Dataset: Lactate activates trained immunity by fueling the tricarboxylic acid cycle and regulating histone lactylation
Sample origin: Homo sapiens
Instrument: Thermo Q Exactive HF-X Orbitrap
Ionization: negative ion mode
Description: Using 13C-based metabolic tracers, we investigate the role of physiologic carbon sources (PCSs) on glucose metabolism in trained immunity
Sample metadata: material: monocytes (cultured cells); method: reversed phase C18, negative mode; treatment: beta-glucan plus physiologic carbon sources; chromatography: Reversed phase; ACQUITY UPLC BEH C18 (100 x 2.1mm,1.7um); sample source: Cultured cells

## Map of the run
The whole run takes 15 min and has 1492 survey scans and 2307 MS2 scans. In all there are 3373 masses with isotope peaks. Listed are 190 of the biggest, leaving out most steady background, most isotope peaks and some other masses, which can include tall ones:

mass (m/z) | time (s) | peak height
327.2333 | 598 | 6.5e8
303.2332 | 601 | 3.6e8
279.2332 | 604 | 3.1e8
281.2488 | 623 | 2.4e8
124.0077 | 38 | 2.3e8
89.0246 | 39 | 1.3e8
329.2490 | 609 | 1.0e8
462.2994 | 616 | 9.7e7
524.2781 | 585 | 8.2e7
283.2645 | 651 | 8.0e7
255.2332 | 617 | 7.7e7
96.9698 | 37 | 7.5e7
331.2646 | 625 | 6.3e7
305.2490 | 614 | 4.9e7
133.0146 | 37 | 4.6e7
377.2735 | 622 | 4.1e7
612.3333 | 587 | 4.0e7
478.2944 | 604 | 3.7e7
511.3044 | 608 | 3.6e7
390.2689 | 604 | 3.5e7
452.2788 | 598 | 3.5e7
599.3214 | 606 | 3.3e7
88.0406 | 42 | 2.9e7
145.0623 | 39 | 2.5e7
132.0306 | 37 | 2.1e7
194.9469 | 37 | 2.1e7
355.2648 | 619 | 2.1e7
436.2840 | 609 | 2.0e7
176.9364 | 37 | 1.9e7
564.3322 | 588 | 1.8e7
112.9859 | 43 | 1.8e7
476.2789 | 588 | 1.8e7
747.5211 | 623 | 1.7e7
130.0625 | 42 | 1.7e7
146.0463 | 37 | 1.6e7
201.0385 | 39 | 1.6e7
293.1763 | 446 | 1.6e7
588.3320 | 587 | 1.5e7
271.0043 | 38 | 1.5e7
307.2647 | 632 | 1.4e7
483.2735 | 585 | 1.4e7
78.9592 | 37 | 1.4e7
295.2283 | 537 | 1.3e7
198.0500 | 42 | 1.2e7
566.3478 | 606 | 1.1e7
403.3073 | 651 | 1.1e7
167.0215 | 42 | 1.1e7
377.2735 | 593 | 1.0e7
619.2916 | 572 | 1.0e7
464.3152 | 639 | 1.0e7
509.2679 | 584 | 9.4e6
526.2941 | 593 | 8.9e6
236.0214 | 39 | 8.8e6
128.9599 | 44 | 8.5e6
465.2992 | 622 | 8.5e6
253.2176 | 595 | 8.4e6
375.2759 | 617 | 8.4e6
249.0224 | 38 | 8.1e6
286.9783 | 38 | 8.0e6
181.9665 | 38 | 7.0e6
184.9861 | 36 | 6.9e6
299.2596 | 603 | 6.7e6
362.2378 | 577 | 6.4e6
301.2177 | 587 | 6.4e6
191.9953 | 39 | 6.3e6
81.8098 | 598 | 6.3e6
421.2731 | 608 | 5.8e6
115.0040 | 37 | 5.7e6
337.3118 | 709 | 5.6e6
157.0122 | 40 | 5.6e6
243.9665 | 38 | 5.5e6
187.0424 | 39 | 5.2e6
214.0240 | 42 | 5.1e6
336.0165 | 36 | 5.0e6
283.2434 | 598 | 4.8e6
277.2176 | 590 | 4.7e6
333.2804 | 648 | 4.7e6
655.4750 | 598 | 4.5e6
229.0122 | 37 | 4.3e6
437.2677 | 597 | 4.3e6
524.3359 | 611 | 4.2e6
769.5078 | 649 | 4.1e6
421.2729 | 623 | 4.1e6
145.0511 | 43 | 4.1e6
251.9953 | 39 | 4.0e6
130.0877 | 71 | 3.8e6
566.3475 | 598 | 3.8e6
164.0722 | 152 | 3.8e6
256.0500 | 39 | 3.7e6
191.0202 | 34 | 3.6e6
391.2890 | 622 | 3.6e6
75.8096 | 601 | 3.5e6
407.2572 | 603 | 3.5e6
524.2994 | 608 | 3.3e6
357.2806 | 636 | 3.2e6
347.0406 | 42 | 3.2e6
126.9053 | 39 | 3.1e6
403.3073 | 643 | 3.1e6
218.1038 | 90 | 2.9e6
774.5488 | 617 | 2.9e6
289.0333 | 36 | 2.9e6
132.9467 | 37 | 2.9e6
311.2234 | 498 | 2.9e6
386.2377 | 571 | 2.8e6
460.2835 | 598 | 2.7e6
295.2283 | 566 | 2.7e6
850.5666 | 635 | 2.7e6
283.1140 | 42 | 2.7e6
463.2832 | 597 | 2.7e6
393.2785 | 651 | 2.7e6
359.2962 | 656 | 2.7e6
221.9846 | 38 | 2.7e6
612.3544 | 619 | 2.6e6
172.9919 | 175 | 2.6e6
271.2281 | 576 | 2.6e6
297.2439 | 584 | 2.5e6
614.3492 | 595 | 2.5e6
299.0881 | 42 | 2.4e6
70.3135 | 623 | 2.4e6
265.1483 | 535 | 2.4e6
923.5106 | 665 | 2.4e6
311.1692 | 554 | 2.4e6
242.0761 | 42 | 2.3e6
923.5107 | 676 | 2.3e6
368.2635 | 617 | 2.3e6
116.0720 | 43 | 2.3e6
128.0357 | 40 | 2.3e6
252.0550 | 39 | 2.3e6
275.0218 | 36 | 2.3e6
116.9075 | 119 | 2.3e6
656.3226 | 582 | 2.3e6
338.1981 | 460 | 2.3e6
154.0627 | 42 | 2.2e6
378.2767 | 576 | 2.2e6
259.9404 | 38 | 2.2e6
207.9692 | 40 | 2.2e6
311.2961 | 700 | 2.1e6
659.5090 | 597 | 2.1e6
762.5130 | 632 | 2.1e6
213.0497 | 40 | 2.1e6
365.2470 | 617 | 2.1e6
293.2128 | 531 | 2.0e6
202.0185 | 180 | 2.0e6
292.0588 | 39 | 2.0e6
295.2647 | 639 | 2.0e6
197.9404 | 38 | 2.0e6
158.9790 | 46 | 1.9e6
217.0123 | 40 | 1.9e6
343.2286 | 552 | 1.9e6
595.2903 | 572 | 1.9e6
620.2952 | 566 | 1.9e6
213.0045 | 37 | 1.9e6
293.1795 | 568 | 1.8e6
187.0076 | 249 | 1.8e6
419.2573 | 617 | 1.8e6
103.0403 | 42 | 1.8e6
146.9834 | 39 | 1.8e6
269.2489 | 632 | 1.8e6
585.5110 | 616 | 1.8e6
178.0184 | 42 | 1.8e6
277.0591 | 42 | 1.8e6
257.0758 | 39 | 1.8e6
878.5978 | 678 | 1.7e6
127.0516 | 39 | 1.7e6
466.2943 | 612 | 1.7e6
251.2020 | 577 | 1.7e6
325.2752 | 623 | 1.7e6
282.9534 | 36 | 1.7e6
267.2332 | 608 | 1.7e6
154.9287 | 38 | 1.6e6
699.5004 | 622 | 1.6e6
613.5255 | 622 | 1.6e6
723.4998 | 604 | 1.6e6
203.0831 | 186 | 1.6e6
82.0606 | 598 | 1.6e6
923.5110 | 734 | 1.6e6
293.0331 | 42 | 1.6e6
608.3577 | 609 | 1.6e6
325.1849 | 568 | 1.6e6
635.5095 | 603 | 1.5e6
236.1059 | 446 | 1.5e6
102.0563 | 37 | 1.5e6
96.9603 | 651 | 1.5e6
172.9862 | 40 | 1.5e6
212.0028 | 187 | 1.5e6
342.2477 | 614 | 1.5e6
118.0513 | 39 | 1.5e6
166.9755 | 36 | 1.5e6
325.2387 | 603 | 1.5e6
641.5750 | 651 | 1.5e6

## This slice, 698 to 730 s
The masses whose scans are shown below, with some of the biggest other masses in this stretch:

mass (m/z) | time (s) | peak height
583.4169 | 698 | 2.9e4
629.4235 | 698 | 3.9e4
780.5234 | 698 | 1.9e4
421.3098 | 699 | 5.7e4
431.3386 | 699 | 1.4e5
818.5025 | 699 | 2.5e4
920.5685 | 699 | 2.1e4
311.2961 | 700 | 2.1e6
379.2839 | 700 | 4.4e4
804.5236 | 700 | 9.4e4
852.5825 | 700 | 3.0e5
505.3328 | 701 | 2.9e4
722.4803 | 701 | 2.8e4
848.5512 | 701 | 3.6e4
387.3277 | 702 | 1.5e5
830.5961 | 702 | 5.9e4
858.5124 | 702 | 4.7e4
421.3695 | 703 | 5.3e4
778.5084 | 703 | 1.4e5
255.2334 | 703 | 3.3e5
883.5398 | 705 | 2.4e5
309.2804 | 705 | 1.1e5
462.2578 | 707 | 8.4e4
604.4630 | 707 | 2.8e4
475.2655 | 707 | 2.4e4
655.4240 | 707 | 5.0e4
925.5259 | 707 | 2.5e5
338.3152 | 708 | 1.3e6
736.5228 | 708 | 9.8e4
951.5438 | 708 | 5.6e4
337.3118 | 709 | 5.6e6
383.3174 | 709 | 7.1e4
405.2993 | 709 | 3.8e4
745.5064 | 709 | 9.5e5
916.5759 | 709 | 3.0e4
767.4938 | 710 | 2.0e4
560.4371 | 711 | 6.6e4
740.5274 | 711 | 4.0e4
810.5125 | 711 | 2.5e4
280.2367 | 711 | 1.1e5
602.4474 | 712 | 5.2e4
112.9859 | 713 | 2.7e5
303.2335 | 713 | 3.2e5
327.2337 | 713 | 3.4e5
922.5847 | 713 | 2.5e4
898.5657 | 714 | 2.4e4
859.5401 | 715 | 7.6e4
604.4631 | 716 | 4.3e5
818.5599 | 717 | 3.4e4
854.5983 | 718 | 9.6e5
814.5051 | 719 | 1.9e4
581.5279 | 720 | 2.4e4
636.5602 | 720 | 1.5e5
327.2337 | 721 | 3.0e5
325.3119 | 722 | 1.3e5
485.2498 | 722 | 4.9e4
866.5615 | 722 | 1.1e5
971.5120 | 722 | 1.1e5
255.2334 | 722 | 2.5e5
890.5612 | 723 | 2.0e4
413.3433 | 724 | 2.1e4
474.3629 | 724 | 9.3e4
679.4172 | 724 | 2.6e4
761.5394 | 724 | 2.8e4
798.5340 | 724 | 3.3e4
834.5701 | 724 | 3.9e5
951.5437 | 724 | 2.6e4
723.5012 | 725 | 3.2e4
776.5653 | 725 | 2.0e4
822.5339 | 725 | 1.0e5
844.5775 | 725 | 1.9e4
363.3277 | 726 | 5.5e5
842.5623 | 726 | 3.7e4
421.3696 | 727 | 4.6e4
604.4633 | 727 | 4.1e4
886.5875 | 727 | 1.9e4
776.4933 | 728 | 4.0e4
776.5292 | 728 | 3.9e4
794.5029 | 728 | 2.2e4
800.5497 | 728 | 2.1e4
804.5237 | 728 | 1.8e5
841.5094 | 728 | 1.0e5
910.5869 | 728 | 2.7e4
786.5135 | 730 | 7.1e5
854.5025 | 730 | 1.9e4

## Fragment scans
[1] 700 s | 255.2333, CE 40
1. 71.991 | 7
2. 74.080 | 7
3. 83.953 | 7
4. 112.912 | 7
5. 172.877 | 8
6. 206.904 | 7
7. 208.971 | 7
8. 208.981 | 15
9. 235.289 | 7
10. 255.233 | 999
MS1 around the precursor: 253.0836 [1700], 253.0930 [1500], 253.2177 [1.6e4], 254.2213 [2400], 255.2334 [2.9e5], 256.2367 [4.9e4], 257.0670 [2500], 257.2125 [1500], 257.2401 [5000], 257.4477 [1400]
Ion formula probably C16H31O2-. Possibly formed in the source.

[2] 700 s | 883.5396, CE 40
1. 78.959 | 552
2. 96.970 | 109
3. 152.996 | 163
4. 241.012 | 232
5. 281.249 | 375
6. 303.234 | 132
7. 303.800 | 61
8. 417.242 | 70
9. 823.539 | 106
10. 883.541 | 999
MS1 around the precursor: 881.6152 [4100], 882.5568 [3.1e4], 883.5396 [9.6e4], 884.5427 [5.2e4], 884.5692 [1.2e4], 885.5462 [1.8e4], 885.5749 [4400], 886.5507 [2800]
[M-H]- of PI 18:1_20:4, C47H81O13P (rule-based lipid annotation).
Annotated peaks: 883.541 C47H80O13P- (precursor) | 303.234 C20H31O2- | 281.249 C18H33O2- | 241.012 C6H10O8P- | 152.996 C3H6O5P- | 96.970 H2O4P- | 78.959 O3P-

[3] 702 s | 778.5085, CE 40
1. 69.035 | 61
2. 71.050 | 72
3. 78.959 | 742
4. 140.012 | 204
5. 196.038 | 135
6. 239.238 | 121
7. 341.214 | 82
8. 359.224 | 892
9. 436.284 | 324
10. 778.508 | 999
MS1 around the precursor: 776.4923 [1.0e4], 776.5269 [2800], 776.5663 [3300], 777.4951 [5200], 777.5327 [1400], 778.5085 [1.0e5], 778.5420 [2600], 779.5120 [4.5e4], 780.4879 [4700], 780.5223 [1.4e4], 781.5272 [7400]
Likely formula C43H74NO9P ([M-H]-, ion C43H73NO9P-). (p = 0.96). Likely class: Glycerophospholipids.
Annotated peaks: 778.508 C43H73NO9P- (precursor) | 341.214 C22H29O3- | 239.238 C16H31O- | 196.038 C5H11NO5P- | 140.012 C2H7NO4P- | 78.959 O3P- | 71.050 C4H7O- | 69.035 C4H5O-

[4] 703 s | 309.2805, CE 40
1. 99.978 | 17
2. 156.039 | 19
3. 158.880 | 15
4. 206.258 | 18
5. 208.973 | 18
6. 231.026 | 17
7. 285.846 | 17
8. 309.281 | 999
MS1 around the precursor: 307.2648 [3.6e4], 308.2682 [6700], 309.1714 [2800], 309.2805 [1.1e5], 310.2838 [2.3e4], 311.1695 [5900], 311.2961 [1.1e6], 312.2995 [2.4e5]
Ion formula probably C20H37O2-.

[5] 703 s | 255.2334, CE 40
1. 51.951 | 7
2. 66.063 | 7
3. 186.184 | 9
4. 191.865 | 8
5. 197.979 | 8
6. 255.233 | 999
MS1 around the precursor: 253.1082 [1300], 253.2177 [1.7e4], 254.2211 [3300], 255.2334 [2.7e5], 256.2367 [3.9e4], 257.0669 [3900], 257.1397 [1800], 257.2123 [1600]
Ion formula probably C16H31O2-. Possibly formed in the source.

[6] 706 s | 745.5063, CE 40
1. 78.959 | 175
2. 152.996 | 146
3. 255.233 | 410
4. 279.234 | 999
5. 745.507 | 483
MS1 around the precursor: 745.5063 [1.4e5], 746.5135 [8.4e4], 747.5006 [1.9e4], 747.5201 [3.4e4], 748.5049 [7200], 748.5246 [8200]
phosphatidylglycerol (or its isomer BMP); PG 16:0_18:2; C40H75O10P; [M-H]-.
Annotated peaks: 745.507 C40H74O10P- (precursor) | 279.234 C18H31O2- | 255.233 C16H31O2- | 152.996 C3H6O5P- | 78.959 O3P-

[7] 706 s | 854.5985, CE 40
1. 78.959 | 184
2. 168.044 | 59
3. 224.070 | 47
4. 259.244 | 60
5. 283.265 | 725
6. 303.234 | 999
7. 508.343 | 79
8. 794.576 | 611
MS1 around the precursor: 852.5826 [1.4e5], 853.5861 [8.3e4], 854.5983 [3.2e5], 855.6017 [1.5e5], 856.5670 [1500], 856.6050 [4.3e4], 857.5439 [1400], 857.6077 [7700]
Lipid: PC 18:0_20:4 (C46H84NO8P, [M+HCOO]-).
Annotated peaks: 794.576 C45H81NO8P- loss of C2H4O2 | 508.343 C25H51NO7P- | 303.234 C20H31O2- | 283.265 C18H35O2- | 259.244 C19H31- | 224.070 C7H15NO5P- | 168.044 C4H11NO4P- | 78.959 O3P-

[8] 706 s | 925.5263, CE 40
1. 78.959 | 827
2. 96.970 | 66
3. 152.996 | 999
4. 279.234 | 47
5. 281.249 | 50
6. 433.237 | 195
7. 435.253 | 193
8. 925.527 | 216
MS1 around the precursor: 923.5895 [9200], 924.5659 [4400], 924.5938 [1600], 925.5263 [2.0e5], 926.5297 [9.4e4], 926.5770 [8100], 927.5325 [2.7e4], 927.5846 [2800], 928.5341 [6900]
Likely formula C45H84O15P2 ([M-H]-, ion C45H83O15P2-). (p = 0.91). Likely class: Glycerophospholipids.
Annotated peaks: 925.527 C45H83O15P2- (precursor) | 281.249 C18H33O2- | 279.234 C18H31O2- | 152.996 C3H6O5P- | 96.970 H2O4P- | 78.959 O3P-

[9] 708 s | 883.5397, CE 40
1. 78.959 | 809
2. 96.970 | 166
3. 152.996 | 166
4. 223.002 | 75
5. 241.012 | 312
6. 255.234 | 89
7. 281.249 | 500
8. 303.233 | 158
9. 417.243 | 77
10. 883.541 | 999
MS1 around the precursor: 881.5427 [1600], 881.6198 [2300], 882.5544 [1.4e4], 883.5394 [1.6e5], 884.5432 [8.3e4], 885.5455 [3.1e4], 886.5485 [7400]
The fragments point to phosphatidylinositol: PI 18:1_20:4, C47H81O13P, [M-H]-. Double-bond positions are not determined.
Annotated peaks: 883.541 C47H80O13P- (precursor) | 303.233 C20H31O2- | 281.249 C18H33O2- | 255.234 C16H31O2- | 241.012 C6H10O8P- | 223.002 C6H8O7P- | 152.996 C3H6O5P- | 96.970 H2O4P- | 78.959 O3P-

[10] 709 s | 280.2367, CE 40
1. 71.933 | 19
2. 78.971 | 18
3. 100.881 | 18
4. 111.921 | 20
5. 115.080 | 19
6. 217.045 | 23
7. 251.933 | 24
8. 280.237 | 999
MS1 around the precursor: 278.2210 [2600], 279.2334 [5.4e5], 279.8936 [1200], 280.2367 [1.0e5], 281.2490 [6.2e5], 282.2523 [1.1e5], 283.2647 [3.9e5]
Ion formula probably C18H31O2-. What was isolated is the M+1 isotope of that ion.

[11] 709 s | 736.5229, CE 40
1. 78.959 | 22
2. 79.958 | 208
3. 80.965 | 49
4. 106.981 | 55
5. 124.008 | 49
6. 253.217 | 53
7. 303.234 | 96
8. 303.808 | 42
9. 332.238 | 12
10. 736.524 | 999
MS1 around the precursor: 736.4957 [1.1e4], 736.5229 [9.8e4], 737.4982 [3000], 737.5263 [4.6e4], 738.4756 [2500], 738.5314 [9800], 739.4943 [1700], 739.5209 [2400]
Tentative formulas, best first: C42H76NO5P2-, score 0.20. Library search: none.

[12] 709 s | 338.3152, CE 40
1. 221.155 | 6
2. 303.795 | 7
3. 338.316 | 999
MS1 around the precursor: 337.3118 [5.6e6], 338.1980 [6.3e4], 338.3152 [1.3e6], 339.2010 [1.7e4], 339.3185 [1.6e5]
Ion formula probably C22H41O2-. What was isolated is the M+1 isotope of that ion.

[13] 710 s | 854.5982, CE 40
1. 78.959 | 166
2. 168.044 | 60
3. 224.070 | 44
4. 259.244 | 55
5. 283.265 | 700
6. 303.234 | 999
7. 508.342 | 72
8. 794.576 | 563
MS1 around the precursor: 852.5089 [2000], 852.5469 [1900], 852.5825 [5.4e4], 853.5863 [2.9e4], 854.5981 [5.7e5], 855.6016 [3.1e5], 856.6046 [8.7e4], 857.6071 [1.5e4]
PC 18:0_20:4, C46H84NO8P, [M+HCOO]-; phosphatidylcholine by its class-specific fragments.
Annotated peaks: 794.576 C45H81NO8P- loss of C2H4O2 | 508.342 C25H51NO7P- | 303.234 C20H31O2- | 283.265 C18H35O2- | 259.244 C19H31- | 224.070 C7H15NO5P- | 168.044 C4H11NO4P- | 78.959 O3P-

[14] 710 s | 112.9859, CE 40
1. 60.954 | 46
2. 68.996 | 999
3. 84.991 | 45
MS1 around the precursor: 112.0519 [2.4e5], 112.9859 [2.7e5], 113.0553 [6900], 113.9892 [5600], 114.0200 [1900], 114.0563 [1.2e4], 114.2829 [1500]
[M-H]- of C2HF3O2; best candidate, uncertain: Trifluoroacetic acid, O=C(O)C(F)(F)F. (p = 0.53).
Candidates for C2HF3O2 [M-H]-, with the chance of each: Trifluoroacetic acid, O=C(O)C(F)(F)F, p=0.53 | 2,2-difluoro-2-hydroxyacetyl fluoride, O=C(F)C(O)(F)F, p=0.12 | fluoro 2,2-difluoroacetate, O=C(OF)C(F)F, p=0.04 | something else, p=0.31
Annotated peaks: 84.991 CF3O- loss of CO | 68.996 CF3- loss of CO2

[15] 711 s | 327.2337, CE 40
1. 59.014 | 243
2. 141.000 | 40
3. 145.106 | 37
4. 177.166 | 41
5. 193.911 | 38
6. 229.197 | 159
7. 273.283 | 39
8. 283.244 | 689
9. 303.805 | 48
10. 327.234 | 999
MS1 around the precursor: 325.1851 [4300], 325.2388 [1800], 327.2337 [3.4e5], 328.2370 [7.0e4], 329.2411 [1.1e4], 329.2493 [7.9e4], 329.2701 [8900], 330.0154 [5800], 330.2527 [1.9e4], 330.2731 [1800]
[M-H]- of FA 22:6, C22H32O2. (p = 0.93).
Annotated peaks: 327.234 C22H31O2- (precursor) | 283.244 C21H31- loss of CO2 | 229.197 C17H25- loss of C5H6O2 | 177.166 C13H21- loss of C9H10O2 | 59.014 C2H3O2-

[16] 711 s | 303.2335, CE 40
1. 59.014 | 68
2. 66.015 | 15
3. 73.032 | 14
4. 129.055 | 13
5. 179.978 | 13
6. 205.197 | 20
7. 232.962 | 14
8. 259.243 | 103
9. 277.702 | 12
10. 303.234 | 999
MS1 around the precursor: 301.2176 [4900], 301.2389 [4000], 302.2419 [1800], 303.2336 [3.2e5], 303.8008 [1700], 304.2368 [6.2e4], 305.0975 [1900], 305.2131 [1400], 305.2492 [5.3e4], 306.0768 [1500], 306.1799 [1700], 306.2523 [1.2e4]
Composition C20H31O2-; not identified further. (p = 1.00). Likely class: Fatty Acyls. Possibly formed in the source.
Annotated peaks: 303.234 C20H31O2- (precursor) | 259.243 C19H31- loss of CO2 | 205.197 C15H25- loss of C5H6O2 | 59.014 C2H3O2-

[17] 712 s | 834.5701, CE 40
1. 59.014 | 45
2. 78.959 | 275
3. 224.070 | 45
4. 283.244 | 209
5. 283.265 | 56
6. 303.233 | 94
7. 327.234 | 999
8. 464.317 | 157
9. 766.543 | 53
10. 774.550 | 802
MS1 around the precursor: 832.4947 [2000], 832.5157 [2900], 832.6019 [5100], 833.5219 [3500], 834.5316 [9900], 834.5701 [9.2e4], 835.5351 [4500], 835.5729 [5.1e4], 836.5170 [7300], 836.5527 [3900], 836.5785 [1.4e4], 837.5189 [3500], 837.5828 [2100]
Likely the lipid PC O-38:7 (C46H80NO7P, [M+HCOO]-). (p = 0.75).
Annotated peaks: 774.550 C45H77NO7P- loss of C2H4O2 | 766.543 C43H77NO8P- loss of C4H4O | 303.233 C20H31O2- | 283.265 C18H35O2- | 283.244 C21H31- | 224.070 C7H15NO5P- | 78.959 O3P- | 59.014 C2H3O2-

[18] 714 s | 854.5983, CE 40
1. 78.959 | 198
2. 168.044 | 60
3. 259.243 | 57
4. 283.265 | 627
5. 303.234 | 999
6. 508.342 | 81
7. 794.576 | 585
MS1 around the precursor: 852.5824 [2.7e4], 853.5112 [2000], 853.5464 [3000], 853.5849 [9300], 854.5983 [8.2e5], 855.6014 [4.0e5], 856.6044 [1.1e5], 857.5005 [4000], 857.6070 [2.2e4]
Level 3: PC 18:0_20:4 | C46H84NO8P | [M+HCOO]-.
Annotated peaks: 794.576 C45H81NO8P- loss of C2H4O2 | 508.342 C25H51NO7P- | 303.234 C20H31O2- | 283.265 C18H35O2- | 259.243 C19H31- | 168.044 C4H11NO4P- | 78.959 O3P-

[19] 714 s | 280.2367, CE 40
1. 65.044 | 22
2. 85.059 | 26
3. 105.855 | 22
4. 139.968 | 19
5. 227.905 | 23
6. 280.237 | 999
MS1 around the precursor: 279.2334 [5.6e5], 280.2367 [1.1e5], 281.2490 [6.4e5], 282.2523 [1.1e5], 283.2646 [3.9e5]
Ion formula probably C18H31O2-. What was isolated is the M+1 isotope of that ion.

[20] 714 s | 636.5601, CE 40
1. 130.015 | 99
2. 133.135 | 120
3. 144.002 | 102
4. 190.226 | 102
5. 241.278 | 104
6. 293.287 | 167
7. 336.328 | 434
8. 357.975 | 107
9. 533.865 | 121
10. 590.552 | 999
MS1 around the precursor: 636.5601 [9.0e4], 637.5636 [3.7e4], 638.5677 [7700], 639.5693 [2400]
Composition C39H74NO5-; not identified further. (p = 1.00). Likely class: Fatty Acyls.
Annotated peaks: 590.552 C38H72NO3- loss of CH2O2 | 336.328 C22H42NO- | 293.287 C20H37O- | 130.015 C4H4NO4-

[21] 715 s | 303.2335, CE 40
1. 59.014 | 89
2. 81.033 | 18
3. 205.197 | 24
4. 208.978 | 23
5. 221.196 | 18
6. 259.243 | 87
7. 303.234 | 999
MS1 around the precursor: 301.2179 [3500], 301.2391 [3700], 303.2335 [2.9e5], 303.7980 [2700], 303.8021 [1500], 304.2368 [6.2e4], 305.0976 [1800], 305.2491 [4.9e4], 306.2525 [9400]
Composition C20H31O2-; not identified further. (p = 1.00). Likely class: Fatty Acyls. Possibly formed in the source.
Annotated peaks: 303.234 C20H31O2- (precursor) | 259.243 C19H31- loss of CO2 | 205.197 C15H25- loss of C5H6O2 | 59.014 C2H3O2-

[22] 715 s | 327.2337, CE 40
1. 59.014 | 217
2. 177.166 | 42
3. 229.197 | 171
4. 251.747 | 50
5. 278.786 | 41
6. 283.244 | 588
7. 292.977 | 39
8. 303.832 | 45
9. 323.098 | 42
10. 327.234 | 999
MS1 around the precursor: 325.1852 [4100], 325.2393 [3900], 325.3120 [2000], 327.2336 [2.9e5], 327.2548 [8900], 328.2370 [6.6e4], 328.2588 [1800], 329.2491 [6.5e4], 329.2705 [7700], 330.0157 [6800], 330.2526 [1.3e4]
[M-H]- of FA 22:6, C22H32O2. (p = 0.93).
Annotated peaks: 327.234 C22H31O2- (precursor) | 283.244 C21H31- loss of CO2 | 229.197 C17H25- loss of C5H6O2 | 177.166 C13H21- loss of C9H10O2 | 59.014 C2H3O2-

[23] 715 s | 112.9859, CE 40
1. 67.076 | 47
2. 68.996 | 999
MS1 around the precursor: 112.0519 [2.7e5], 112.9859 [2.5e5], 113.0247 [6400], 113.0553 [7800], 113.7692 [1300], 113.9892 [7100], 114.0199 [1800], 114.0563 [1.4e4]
Likely formula C2HF3O2 ([M-H]-, ion C2F3O2-). This scan alone may not settle the call. (p = 0.91).
Candidates for C2HF3O2 [M-H]-, with the chance of each: Trifluoroacetic acid, O=C(O)C(F)(F)F, p=0.47 | 2,2-difluoro-2-hydroxyacetyl fluoride, O=C(F)C(O)(F)F, p=0.11 | fluoro 2,2-difluoroacetate, O=C(OF)C(F)F, p=0.03 | something else, p=0.39
Annotated peaks: 68.996 CF3- loss of CO2

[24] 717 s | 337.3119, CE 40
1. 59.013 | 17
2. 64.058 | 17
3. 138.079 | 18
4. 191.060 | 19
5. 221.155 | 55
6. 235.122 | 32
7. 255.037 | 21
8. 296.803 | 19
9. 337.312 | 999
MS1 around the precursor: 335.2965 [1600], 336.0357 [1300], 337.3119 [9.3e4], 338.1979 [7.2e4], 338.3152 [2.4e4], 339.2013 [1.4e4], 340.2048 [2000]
Ion formula probably C22H41O2-. This scan alone may not settle the call.

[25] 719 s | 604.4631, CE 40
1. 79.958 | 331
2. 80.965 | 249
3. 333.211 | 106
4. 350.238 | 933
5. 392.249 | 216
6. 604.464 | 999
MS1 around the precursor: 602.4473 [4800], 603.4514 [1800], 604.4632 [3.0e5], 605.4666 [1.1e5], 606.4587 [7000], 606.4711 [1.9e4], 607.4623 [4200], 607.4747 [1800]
Likely formula C33H67NO6S ([M-H]-, ion C33H66NO6S-). (p = 0.99). Likely class: Fatty Acyls.
Annotated peaks: 604.464 C33H66NO6S- (precursor) | 392.249 C19H38NO5S- | 350.238 C17H36NO4S- | 333.211 C17H33O4S- | 80.965 HO3S-

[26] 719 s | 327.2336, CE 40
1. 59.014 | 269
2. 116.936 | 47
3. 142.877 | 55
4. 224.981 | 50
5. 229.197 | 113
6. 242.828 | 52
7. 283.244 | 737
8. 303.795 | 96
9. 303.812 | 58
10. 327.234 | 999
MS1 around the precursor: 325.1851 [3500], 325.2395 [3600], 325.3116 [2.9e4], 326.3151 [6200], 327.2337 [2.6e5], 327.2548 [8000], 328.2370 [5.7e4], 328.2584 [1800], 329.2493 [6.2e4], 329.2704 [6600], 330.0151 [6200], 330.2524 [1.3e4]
[M-H]- of FA 22:6, C22H32O2. (p = 0.93).
Annotated peaks: 327.234 C22H31O2- (precursor) | 283.244 C21H31- loss of CO2 | 229.197 C17H25- loss of C5H6O2 | 59.014 C2H3O2-

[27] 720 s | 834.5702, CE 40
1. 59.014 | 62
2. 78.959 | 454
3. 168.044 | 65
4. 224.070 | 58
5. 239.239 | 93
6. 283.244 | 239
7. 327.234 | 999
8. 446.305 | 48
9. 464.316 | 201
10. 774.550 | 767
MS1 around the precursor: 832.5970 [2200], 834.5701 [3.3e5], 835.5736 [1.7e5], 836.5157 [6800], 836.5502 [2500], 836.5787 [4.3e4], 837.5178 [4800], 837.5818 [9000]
Likely the lipid PC O-38:7 (C46H80NO7P, [M+HCOO]-). (p = 0.75).
Annotated peaks: 774.550 C45H77NO7P- loss of C2H4O2 | 283.244 C21H31- | 239.239 C16H31O- | 224.070 C7H15NO5P- | 168.044 C4H11NO4P- | 78.959 O3P- | 59.014 C2H3O2-

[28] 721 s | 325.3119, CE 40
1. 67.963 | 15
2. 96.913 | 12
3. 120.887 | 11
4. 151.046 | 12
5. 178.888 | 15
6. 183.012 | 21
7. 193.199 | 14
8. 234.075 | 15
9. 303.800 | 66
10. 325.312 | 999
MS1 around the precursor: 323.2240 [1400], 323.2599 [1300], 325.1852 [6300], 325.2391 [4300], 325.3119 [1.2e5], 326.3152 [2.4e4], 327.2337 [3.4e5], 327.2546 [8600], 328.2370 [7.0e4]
Ion formula probably C21H41O2-.

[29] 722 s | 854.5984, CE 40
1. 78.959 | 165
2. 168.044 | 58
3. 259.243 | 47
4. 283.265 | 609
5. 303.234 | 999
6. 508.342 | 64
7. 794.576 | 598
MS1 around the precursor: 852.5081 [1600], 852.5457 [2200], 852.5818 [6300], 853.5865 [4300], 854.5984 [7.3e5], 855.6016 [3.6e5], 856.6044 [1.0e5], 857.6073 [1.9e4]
Level 3: PC 18:0_20:4 | C46H84NO8P | [M+HCOO]-.
Annotated peaks: 794.576 C45H81NO8P- loss of C2H4O2 | 508.342 C25H51NO7P- | 303.234 C20H31O2- | 283.265 C18H35O2- | 259.243 C19H31- | 168.044 C4H11NO4P- | 78.959 O3P-

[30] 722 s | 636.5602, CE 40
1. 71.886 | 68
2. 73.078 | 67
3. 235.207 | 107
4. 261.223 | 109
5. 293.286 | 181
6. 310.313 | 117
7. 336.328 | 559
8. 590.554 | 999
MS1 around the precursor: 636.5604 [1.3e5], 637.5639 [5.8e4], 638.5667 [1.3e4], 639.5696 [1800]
Composition C39H74NO5-; not identified further. (p = 1.00). Likely class: Fatty Acyls.
Annotated peaks: 590.554 C38H72NO3- loss of CH2O2 | 336.328 C22H42NO- | 310.313 C20H40NO- | 293.286 C20H37O- | 261.223 C18H29O- | 235.207 C16H27O-

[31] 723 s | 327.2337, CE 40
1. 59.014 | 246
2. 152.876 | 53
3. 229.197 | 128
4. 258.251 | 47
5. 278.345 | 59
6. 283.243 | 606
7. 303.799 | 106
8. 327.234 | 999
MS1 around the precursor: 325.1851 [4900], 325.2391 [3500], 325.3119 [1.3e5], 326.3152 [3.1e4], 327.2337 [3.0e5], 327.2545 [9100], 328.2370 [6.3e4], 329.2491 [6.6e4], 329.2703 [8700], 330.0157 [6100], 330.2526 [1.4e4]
[M-H]- of FA 22:6, C22H32O2. (p = 0.93).
Annotated peaks: 327.234 C22H31O2- (precursor) | 283.243 C21H31- loss of CO2 | 229.197 C17H25- loss of C5H6O2 | 59.014 C2H3O2-

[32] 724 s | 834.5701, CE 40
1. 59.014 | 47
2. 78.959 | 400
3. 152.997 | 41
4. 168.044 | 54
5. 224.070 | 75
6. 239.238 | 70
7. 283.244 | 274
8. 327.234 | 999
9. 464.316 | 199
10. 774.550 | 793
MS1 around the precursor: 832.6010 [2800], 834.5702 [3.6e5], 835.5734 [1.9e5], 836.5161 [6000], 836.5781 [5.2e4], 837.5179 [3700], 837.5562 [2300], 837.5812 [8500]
Likely the lipid PC O-38:7 (C46H80NO7P, [M+HCOO]-). (p = 0.75).
Annotated peaks: 774.550 C45H77NO7P- loss of C2H4O2 | 283.244 C21H31- | 239.238 C16H31O- | 224.070 C7H15NO5P- | 168.044 C4H11NO4P- | 152.997 C3H6O5P- | 78.959 O3P- | 59.014 C2H3O2-

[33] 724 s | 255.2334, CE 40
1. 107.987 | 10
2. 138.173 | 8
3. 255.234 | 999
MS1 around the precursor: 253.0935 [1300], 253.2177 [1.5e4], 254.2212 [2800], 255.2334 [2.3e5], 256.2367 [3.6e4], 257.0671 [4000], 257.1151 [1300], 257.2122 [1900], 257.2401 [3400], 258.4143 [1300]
Composition C16H31O2-; not identified further. This scan alone may not settle the call.

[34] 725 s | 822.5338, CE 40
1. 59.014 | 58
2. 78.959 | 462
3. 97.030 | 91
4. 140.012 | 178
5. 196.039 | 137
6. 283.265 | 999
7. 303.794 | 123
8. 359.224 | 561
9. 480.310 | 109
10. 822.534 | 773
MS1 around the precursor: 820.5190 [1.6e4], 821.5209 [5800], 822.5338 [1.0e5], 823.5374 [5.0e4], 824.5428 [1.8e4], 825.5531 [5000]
Composition C45H77NO10P-; not identified further. (p = 0.94). Likely class: Glycerophospholipids.
Annotated peaks: 822.534 C45H77NO10P- (precursor) | 283.265 C18H35O2- | 196.039 C5H11NO5P- | 140.012 C2H7NO4P- | 97.030 C5H5O2- | 78.959 O3P- | 59.014 C2H3O2-

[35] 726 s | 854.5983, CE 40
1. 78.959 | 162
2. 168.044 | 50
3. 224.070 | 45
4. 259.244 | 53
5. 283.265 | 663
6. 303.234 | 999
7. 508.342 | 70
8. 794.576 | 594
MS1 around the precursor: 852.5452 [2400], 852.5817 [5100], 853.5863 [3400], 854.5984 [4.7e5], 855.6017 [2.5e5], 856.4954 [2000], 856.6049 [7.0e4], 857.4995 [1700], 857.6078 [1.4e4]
The fragments point to phosphatidylcholine: PC 18:0_20:4, C46H84NO8P, [M+HCOO]-.
Annotated peaks: 794.576 C45H81NO8P- loss of C2H4O2 | 508.342 C25H51NO7P- | 303.234 C20H31O2- | 283.265 C18H35O2- | 259.244 C19H31- | 224.070 C7H15NO5P- | 168.044 C4H11NO4P- | 78.959 O3P-

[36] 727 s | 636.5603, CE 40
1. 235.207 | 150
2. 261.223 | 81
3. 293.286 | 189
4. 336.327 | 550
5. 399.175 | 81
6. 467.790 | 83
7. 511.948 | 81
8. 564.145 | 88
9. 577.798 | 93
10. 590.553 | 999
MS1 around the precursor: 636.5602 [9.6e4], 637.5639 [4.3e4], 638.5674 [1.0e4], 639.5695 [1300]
Composition C39H74NO5-; not identified further. (p = 1.00).
Annotated peaks: 590.553 C38H72NO3- loss of CH2O2 | 336.327 C22H42NO- | 293.286 C20H37O- | 261.223 C18H29O- | 235.207 C16H27O-

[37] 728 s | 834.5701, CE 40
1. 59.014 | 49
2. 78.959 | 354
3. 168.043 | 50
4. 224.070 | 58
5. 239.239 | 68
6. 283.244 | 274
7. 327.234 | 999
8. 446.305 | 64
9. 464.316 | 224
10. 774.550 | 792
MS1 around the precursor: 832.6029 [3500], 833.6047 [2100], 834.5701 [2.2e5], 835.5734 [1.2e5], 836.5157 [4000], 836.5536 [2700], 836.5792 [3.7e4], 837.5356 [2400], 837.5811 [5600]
Likely the lipid PC O-38:7 (C46H80NO7P, [M+HCOO]-). (p = 0.75).
Annotated peaks: 774.550 C45H77NO7P- loss of C2H4O2 | 283.244 C21H31- | 239.239 C16H31O- | 224.070 C7H15NO5P- | 168.043 C4H11NO4P- | 78.959 O3P- | 59.014 C2H3O2-

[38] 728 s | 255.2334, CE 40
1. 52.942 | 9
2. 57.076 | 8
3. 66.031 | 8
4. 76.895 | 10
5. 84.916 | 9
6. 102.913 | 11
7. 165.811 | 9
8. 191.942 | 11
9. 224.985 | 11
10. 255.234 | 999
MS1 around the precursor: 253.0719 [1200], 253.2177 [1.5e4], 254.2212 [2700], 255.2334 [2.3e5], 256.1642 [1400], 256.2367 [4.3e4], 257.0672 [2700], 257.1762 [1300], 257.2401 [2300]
Ion formula probably C16H31O2-. Possibly formed in the source.

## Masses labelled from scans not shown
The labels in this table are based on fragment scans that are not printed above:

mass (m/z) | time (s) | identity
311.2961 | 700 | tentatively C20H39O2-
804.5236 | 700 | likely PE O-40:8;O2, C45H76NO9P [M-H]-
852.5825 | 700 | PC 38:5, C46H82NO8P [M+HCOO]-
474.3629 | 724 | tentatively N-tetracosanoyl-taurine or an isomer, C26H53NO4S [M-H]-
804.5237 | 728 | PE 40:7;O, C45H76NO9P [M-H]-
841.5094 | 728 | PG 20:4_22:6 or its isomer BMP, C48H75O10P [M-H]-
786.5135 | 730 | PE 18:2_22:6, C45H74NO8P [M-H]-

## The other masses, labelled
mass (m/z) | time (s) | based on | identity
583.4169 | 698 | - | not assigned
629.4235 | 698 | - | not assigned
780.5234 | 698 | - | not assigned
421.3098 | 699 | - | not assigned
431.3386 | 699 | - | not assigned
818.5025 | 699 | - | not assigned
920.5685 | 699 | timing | probably [M+HCOO+HCOONa]- of the molecule that gives 852.5825 (PC 38:5)
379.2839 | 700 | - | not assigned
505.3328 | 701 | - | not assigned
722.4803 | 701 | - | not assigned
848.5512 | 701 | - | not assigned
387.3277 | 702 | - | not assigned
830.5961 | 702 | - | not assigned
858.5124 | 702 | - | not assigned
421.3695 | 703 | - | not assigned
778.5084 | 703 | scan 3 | probably C43H74NO9P [M-H]-
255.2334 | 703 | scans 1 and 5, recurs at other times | tentatively C16H31O2- (perhaps background, or a peak's tail)
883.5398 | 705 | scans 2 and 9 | PI 18:1_20:4, C47H81O13P [M-H]-
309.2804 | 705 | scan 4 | tentatively C20H37O2-
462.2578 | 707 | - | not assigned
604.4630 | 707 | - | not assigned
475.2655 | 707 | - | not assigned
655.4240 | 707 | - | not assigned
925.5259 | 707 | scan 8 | probably C45H84O15P2 [M-H]-
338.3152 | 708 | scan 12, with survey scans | probably an isotope peak of 337.3118
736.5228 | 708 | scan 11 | not assigned
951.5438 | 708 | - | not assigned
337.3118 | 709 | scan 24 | tentatively C22H41O2-
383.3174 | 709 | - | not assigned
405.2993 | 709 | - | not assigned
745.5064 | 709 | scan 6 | PG 16:0_18:2 or its isomer BMP, C40H75O10P [M-H]-
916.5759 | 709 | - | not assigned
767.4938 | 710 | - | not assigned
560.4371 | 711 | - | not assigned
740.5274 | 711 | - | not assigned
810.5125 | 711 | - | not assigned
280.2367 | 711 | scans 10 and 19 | perhaps an isotope peak of C18H31O2-
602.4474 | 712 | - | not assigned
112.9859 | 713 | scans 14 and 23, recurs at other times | tentatively Trifluoroacetic acid, C2HF3O2 [M-H]-, usually a lab contaminant (perhaps background, or a peak's tail)
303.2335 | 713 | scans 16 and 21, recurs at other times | C20H31O2- (perhaps background, or a peak's tail)
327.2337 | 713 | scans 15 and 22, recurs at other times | FA 22:6, C22H32O2 [M-H]- (perhaps background, or a peak's tail)
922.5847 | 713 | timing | probably [M+HCOO+HCOONa]- of the molecule that gives 854.5983 (PC 18:0_20:4)
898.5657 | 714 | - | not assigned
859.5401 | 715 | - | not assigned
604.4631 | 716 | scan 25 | probably C33H67NO6S [M-H]-
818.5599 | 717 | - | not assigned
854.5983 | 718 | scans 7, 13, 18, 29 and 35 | PC 18:0_20:4, C46H84NO8P [M+HCOO]-
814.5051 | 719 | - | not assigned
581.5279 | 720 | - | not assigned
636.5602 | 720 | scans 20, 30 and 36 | C39H74NO5-
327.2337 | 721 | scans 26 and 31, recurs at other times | FA 22:6, C22H32O2 [M-H]- (perhaps background, or a peak's tail)
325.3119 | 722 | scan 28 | tentatively C21H41O2-
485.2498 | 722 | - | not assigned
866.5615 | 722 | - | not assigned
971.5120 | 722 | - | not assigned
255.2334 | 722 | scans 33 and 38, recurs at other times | probably C16H31O2- (perhaps background, or a peak's tail)
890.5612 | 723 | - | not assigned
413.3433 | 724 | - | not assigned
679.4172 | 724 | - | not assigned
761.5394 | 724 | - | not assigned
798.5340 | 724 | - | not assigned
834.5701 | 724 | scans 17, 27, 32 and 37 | likely PC O-38:7, C46H80NO7P [M+HCOO]-
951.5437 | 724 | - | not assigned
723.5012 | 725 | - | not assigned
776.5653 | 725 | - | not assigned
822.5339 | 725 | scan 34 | C45H77NO10P-
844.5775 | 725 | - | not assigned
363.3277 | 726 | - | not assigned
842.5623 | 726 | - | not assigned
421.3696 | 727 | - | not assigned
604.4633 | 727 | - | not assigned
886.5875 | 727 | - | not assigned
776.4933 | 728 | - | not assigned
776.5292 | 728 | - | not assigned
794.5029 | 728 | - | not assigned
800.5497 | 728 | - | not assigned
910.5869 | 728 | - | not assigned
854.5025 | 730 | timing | probably [M-H+HCOONa]- of the molecule that gives 786.5135 (PE 18:2_22:6)

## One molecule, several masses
- At 700 s, 2 masses probably come from one molecule, PC 38:5 (C46H82NO8P): 852.5825 [M+HCOO]- and 920.5685 [M+HCOO+HCOONa]-.
- At 718 s, 2 masses probably come from one molecule, PC 18:0_20:4 (C46H84NO8P): 854.5983 [M+HCOO]- and 922.5847 [M+HCOO+HCOONa]-.
- At 730 s, 2 masses probably come from one molecule, PE 18:2_22:6 (C45H74NO8P): 786.5135 [M-H]- and 854.5025 [M-H+HCOONa]-.